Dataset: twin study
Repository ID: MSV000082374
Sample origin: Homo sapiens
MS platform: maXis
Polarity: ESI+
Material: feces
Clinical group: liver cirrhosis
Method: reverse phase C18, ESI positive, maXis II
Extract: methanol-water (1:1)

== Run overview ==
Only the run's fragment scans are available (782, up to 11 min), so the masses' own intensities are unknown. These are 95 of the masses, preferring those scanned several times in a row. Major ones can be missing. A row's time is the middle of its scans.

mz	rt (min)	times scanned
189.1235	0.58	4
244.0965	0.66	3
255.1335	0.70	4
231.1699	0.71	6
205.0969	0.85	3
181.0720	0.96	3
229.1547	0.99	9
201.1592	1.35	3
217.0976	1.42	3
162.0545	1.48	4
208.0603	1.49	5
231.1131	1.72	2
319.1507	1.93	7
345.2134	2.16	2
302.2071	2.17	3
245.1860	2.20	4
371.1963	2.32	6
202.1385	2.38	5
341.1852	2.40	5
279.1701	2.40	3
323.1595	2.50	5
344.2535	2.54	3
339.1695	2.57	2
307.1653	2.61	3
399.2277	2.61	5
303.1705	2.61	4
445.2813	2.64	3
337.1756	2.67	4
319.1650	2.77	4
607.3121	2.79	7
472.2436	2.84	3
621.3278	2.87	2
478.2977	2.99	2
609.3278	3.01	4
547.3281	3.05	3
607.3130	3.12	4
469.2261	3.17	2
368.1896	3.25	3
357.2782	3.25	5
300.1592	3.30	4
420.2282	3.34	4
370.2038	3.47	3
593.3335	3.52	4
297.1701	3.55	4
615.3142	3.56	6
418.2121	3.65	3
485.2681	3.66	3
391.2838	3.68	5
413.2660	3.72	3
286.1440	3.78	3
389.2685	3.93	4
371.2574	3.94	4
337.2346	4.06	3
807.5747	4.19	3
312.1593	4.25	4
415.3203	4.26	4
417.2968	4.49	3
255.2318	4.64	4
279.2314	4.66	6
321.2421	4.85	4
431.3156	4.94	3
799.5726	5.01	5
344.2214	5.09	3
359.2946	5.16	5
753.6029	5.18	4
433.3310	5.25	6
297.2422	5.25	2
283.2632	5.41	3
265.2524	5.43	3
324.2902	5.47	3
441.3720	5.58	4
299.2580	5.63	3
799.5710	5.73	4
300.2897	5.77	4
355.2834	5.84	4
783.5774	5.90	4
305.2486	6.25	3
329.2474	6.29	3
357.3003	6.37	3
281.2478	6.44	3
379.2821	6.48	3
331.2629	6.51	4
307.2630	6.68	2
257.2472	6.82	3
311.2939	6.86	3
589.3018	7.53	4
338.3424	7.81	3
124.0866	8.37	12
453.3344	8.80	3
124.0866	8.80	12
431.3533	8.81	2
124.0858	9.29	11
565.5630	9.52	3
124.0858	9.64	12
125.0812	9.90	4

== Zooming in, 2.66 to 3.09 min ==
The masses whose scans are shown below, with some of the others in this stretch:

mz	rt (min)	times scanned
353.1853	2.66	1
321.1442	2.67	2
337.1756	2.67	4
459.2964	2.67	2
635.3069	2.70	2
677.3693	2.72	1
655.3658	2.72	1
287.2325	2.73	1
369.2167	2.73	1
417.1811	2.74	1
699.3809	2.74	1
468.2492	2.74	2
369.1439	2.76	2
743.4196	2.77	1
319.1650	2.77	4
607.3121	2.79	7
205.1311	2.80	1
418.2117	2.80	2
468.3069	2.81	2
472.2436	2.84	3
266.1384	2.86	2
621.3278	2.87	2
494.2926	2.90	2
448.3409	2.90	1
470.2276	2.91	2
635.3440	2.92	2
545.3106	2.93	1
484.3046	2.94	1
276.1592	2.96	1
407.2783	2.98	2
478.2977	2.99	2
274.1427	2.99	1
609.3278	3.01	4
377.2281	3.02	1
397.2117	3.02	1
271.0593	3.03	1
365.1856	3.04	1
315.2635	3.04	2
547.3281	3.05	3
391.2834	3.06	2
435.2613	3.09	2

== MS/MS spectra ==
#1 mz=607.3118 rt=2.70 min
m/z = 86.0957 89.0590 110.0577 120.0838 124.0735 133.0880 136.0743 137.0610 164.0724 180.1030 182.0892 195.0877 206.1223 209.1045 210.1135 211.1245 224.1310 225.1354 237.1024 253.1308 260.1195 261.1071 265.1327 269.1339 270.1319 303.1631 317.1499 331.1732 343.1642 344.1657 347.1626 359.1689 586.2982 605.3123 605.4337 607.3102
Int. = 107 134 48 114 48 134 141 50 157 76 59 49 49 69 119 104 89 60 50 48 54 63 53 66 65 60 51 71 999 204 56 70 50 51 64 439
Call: Ion formula probably C33H43N4O7+. A better scan would help confirm this.
Assigned peaks: 607.3102 = C33H43N4O7+ precursor; 359.1689 = C18H23N4O4+; 347.1626 = C23H23O3+; 343.1642 = C19H23N2O4+; 317.1499 = C17H21N2O4+; 270.1319 = C13H20NO5+; 269.1339 = C9H21N2O7+; 265.1327 = C17H17N2O+; 261.1071 = C10H17N2O6+; 237.1024 = C15H13N2O+; 210.1135 = C14H14N2+•; 195.0877 = C8H11N4O2+; 136.0743 = C8H10NO+; 86.0957 = C5H12N+

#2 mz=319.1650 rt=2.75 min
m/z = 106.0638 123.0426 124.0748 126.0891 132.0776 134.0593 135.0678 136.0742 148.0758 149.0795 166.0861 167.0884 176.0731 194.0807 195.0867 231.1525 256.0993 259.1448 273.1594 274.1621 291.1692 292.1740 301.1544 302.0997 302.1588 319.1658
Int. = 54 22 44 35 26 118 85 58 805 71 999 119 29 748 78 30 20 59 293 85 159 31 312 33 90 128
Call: Composition C17H23N2O4+; not identified further.
Assigned peaks: 319.1658 = C17H23N2O4+ precursor; 301.1544 = C17H21N2O3+; 291.1692 = C16H23N2O3+; 273.1594 = C16H21N2O2+; 259.1448 = C15H19N2O2+; 194.0807 = C10H12NO3+; 166.0861 = C9H12NO2+; 148.0758 = C9H10NO+; 136.0742 = C8H10NO+; 134.0593 = C8H8NO+; 124.0748 = C7H10NO+; 106.0638 = C7H8N+

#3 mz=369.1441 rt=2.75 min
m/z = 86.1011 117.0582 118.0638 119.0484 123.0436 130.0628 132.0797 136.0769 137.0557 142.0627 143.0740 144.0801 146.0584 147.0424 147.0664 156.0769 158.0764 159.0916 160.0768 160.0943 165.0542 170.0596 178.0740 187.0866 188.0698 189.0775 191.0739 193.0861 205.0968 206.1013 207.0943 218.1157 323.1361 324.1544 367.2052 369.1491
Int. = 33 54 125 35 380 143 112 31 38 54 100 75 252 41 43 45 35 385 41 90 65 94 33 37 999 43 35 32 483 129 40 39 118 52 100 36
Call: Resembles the [M+H]+ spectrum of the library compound (O=C(CCc1ccccc1)NC(Cc1c[nH]c2ccccc12)C(=O)O, m/z 337.1547); the precursor differs by +O2. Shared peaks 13, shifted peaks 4. So [M+H]+ of C20H20N2O5. The scaffold is a hypothesis.
Assigned peaks: 323.1361 = C19H19N2O3+; 205.0968 = C11H13N2O2+; 188.0698 = C11H10NO2+; 187.0866 = C11H11N2O+; 170.0596 = C11H8NO+; 165.0542 = C9H9O3+; 159.0916 = C10H11N2+; 144.0801 = C10H10N+; 137.0557 = C3H9N2O4+; 132.0797 = C9H10N+; 123.0436 = C7H7O2+; 118.0638 = C8H8N+

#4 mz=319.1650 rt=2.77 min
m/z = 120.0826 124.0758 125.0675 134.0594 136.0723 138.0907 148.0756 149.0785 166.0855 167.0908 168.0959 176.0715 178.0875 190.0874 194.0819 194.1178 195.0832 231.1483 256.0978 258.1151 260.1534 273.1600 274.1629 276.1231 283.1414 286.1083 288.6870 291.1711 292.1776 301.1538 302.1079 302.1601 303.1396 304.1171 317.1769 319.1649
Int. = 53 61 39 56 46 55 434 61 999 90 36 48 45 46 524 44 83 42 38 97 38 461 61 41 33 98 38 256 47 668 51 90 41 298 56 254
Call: Ion C17H23N2O4+, likely [M+H]+ of C17H22N2O4; structure open.
Assigned peaks: 319.1649 = C17H23N2O4+ precursor; 301.1538 = C17H21N2O3+; 291.1711 = C16H23N2O3+; 276.1231 = C15H18NO4+; 273.1600 = C16H21N2O2+; 231.1483 = C14H19N2O+; 194.1178 = C11H16NO2+; 166.0855 = C9H12NO2+; 148.0756 = C9H10NO+; 138.0907 = C8H12NO+; 134.0594 = C8H8NO+; 124.0758 = C7H10NO+

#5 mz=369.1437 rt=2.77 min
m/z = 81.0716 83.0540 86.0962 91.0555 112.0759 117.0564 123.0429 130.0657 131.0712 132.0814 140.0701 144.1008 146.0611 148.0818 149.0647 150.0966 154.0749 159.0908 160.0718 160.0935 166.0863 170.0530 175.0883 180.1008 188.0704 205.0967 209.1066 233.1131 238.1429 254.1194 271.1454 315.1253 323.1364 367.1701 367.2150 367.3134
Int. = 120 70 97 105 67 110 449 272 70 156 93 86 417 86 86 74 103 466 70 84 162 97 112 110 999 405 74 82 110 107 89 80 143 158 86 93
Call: Ion C20H21N2O5+, likely [M+H]+ of C20H20N2O5; structure open. Likely class: Carboxylic acids and derivatives.
Assigned peaks: 323.1364 = C19H19N2O3+; 209.1066 = C14H13N2+; 205.0967 = C11H13N2O2+; 188.0704 = C11H10NO2+; 180.1008 = C10H14NO2+; 166.0863 = C9H12NO2+; 159.0908 = C10H11N2+; 144.1008 = C7H14NO2+; 140.0701 = C7H10NO2+; 130.0657 = C9H8N+; 123.0429 = C7H7O2+; 117.0564 = C8H7N+•; 112.0759 = C6H10NO+; 86.0962 = C5H12N+
Candidates for C20H20N2O5 [M+H]+, with the chance of each: O=C(CCc1ccc(O)c(O)c1)NC(Cc1c[nH]c2ccccc12)C(=O)O (in silico): 0.20; something else: 0.80

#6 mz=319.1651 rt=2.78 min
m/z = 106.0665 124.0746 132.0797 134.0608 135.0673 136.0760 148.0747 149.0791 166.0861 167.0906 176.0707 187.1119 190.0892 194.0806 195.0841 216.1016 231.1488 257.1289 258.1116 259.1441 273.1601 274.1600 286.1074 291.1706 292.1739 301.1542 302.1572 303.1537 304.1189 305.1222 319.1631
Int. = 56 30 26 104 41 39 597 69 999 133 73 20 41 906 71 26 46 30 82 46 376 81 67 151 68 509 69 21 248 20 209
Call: Composition C17H23N2O4+; not identified further.
Assigned peaks: 319.1631 = C17H23N2O4+ precursor; 301.1542 = C17H21N2O3+; 291.1706 = C16H23N2O3+; 273.1601 = C16H21N2O2+; 259.1441 = C15H19N2O2+; 258.1116 = C15H16NO3+; 231.1488 = C14H19N2O+; 194.0806 = C10H12NO3+; 176.0707 = C10H10NO2+; 166.0861 = C9H12NO2+; 148.0747 = C9H10NO+

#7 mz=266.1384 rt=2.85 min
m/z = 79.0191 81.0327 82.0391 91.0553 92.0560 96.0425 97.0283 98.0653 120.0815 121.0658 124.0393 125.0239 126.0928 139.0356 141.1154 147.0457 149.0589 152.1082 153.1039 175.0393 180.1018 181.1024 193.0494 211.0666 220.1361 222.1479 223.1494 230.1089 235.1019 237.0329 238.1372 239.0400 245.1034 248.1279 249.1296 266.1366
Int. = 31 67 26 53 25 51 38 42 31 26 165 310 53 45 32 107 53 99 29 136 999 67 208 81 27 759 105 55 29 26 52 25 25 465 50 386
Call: Composition C14H20NO4+; not identified further.
Assigned peaks: 266.1366 = C14H20NO4+ precursor; 248.1279 = C14H18NO3+; 222.1479 = C13H20NO2+; 193.0494 = C10H9O4+; 180.1018 = C10H14NO2+; 149.0589 = C9H9O2+; 124.0393 = C6H6NO2+; 81.0327 = C5H5O+

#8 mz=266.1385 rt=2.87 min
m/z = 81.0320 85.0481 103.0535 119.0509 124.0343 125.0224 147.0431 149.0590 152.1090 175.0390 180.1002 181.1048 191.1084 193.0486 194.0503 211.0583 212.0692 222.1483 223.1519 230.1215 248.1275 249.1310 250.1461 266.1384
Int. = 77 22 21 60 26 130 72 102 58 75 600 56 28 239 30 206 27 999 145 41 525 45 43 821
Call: Composition C14H20NO4+; not identified further.
Assigned peaks: 266.1384 = C14H20NO4+ precursor; 248.1275 = C14H18NO3+; 222.1483 = C13H20NO2+; 193.0486 = C10H9O4+; 180.1002 = C10H14NO2+; 149.0590 = C9H9O2+; 147.0431 = C9H7O2+; 125.0224 = C6H5O3+

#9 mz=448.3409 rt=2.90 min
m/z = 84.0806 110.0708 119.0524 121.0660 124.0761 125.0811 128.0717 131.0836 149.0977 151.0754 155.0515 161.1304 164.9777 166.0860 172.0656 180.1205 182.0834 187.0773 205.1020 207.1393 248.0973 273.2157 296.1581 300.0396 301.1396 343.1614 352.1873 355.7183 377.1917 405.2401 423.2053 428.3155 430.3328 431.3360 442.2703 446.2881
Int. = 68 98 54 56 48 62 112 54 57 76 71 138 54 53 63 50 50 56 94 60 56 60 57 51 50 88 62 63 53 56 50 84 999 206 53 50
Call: Composition C27H46NO4+; not identified further.
Assigned peaks: 430.3328 = C27H44NO3+; 166.0860 = C9H12NO2+; 151.0754 = C9H11O2+; 124.0761 = C7H10NO+; 84.0806 = C5H10N+

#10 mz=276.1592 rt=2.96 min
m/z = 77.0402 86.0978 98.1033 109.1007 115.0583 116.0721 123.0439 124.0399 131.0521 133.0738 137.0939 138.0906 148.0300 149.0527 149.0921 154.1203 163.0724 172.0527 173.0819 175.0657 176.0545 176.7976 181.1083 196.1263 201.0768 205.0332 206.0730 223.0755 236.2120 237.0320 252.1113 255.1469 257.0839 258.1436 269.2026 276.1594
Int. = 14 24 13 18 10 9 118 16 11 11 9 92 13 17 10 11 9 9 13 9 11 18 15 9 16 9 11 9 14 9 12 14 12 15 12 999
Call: Ion C16H22NO3+, likely [M+H]+ of C16H21NO3; structure open.
Assigned peaks: 276.1594 = C16H22NO3+ precursor; 201.0768 = C12H11NO2+•; 181.1083 = C10H15NO2+•; 173.0819 = C11H11NO+•; 138.0906 = C8H12NO+; 123.0439 = C7H7O2+; 109.1007 = C8H13+

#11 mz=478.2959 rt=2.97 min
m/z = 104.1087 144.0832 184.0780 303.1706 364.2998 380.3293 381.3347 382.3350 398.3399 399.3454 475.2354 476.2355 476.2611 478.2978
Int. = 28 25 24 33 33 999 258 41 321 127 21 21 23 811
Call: Ion formula probably C27H44NO4S+. Likely class: Steroids and steroid derivatives.
Assigned peaks: 478.2978 = C27H44NO4S+ precursor; 398.3399 = C27H44NO+; 380.3293 = C27H42N+

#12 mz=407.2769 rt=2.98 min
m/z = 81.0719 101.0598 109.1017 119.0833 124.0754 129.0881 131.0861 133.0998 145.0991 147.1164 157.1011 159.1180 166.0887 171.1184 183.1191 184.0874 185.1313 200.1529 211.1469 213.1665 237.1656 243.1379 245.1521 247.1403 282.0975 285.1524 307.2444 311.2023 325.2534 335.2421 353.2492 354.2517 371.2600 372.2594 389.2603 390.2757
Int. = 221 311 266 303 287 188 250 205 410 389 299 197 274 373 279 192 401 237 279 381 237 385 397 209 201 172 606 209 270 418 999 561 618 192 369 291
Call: Composition C24H39O5+; not identified further. A better scan would help confirm this.

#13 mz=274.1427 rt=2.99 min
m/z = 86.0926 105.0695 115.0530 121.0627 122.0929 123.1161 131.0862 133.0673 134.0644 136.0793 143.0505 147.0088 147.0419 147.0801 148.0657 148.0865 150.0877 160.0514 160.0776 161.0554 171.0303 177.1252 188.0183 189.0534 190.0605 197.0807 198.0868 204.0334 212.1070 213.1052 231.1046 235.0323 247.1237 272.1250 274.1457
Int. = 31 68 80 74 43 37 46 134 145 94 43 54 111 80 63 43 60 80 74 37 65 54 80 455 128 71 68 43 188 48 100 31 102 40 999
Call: Fragments with one fitting formula: 123.1161 C9H15+, 115.0530 C9H7+, 105.0695 C8H9+.

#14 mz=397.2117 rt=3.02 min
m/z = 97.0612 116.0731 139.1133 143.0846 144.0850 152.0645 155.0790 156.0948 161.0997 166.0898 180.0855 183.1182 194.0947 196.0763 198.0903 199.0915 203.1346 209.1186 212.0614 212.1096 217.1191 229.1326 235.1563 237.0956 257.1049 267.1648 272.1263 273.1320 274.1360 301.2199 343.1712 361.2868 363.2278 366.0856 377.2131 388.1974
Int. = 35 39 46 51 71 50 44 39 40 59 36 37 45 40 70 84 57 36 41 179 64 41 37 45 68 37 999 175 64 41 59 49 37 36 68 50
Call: Ion C23H29N2O4+, likely [M+H]+ of C23H28N2O4; structure open.
Assigned peaks: 272.1263 = C16H18NO3+; 229.1326 = C14H17N2O+; 198.0903 = C13H12NO+; 194.0947 = C14H12N+; 143.0846 = C11H11+

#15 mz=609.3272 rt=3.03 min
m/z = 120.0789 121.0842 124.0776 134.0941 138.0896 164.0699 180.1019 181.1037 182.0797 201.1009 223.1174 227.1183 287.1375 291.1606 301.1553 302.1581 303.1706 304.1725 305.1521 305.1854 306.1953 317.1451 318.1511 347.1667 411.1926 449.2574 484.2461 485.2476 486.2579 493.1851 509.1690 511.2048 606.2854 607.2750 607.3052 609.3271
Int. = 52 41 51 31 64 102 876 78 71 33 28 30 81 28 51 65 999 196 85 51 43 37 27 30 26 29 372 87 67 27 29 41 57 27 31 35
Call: Ion C33H45N4O7+, likely [M+H]+ of C33H44N4O7; structure open. Likely class: Tetrapyrroles and derivatives.
Assigned peaks: 609.3271 = C33H45N4O7+ precursor; 486.2579 = C26H36N3O6+; 484.2461 = C31H34NO4+; 306.1953 = C20H24N3+; 305.1854 = C17H25N2O3+; 305.1521 = C21H21O2+; 303.1706 = C17H23N2O3+; 302.1581 = C14H24NO6+; 301.1553 = C17H21N2O3+; 287.1375 = C16H19N2O3+; 182.0797 = C9H12NO3+; 180.1019 = C10H14NO2+; 164.0699 = C9H10NO2+

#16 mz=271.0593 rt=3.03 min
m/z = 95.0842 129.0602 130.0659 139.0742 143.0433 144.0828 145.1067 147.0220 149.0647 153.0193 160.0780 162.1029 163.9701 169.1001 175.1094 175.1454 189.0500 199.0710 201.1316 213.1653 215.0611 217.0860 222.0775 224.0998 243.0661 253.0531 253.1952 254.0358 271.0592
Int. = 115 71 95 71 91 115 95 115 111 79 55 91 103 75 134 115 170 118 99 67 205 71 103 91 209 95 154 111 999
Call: Ion formula probably C15H11O5+.

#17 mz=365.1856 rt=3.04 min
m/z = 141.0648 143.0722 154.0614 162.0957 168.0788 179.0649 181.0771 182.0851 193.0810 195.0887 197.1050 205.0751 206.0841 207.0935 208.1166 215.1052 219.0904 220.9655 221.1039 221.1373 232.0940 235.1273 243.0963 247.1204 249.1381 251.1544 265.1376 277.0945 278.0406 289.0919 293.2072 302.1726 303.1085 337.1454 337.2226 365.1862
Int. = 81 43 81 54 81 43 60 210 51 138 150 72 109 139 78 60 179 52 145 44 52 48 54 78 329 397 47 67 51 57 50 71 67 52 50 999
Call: Ion C22H25N2O3+, likely [M+H]+ of C22H24N2O3; structure open.
Assigned peaks: 365.1862 = C22H25N2O3+ precursor; 277.0945 = C17H13N2O2+; 251.1544 = C17H19N2+; 249.1381 = C17H17N2+; 247.1204 = C14H17NO3+•; 221.1039 = C12H15NO3+•; 219.0904 = C15H11N2+; 215.1052 = C14H15O2+; 206.0841 = C14H10N2+•; 205.0751 = C14H9N2+; 197.1050 = C10H15NO3+•; 195.0887 = C10H13NO3+•; 154.0614 = C8H10O3+•; 143.0722 = C10H9N+•; 141.0648 = C6H9N2O2+
Candidates for C22H24N2O3 [M+H]+, with the chance of each: CCC1CN1c1cccc2ccc(C=C(C#N)C(=O)CCC(O)CO)cc12: 0.07; CCC1CN1c1ccc2cc(C=C(C#N)C(=O)CCC(O)CO)ccc2c1: 0.05; something else: 0.88

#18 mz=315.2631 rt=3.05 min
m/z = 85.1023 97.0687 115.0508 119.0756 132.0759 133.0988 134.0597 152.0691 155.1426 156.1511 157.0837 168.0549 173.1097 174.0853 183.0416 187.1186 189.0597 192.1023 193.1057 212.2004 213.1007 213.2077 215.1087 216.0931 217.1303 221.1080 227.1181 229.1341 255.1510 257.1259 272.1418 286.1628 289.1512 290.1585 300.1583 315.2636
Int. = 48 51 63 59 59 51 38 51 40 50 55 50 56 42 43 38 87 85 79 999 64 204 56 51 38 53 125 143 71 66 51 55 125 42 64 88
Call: Composition C17H35N2O3+; not identified further. A better scan would help confirm this.
Assigned peaks: 315.2636 = C17H35N2O3+ precursor; 212.2004 = C13H26NO+; 155.1426 = C10H19O+; 152.0691 = C8H10NO2+; 115.0508 = C4H7N2O2+
Candidates for C17H34N2O3 [M+H]+, with the chance of each: 2-[3-(decanoylamino)propyl-dimethylazaniumyl]acetate, CCCCCCCCCC(=O)NCCC[N+](C)(C)CC(=O)[O-]: 0.43; something else: 0.57

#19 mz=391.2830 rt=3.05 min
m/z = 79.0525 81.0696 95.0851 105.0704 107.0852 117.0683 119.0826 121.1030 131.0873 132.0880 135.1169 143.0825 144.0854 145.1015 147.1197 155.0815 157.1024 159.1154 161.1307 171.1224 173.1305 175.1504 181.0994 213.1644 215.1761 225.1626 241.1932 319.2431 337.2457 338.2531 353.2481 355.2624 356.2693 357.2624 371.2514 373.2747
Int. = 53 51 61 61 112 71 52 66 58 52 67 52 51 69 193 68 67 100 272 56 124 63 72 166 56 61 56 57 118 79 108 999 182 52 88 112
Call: Composition C24H39O4+; not identified further. A better scan would help confirm this.
Assigned peaks: 373.2747 = C24H37O3+; 356.2693 = C24H36O2+•; 355.2624 = C24H35O2+; 241.1932 = C18H25+; 181.0994 = C14H13+; 159.1154 = C12H15+; 145.1015 = C11H13+; 135.1169 = C10H15+; 107.0852 = C8H11+; 105.0704 = C8H9+; 95.0851 = C7H11+; 81.0696 = C6H9+

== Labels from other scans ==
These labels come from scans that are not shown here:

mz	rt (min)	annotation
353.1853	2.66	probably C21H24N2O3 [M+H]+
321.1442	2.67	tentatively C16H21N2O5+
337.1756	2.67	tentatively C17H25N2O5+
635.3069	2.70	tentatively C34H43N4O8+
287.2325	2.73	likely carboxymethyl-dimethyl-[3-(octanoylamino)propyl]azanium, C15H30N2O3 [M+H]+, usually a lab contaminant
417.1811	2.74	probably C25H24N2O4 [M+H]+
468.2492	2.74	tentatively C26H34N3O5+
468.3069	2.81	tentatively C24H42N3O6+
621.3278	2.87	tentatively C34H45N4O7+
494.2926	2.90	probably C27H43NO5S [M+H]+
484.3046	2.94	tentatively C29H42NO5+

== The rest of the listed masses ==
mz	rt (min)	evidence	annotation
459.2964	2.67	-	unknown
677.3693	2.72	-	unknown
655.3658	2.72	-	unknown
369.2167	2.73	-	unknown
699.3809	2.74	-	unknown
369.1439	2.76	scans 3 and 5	probably C20H20N2O5 [M+H]+
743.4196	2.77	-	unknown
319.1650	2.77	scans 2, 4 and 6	probably C17H22N2O4 [M+H]+
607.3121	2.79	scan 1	tentatively C33H43N4O7+
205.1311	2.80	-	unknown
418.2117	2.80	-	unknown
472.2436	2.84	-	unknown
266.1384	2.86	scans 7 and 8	C14H20NO4+
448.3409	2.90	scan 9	C27H46NO4+
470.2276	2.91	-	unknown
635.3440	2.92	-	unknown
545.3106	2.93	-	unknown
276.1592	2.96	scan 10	probably C16H21NO3 [M+H]+
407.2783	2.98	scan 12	probably C24H39O5+
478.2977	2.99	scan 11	tentatively C27H44NO4S+
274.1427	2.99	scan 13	unknown
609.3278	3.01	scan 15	probably C33H44N4O7 [M+H]+
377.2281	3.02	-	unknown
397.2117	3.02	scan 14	probably C23H28N2O4 [M+H]+
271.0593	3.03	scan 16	tentatively C15H11O5+
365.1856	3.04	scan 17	probably C22H24N2O3 [M+H]+
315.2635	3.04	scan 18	probably C17H35N2O3+
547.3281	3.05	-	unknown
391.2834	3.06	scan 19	probably C24H39O4+
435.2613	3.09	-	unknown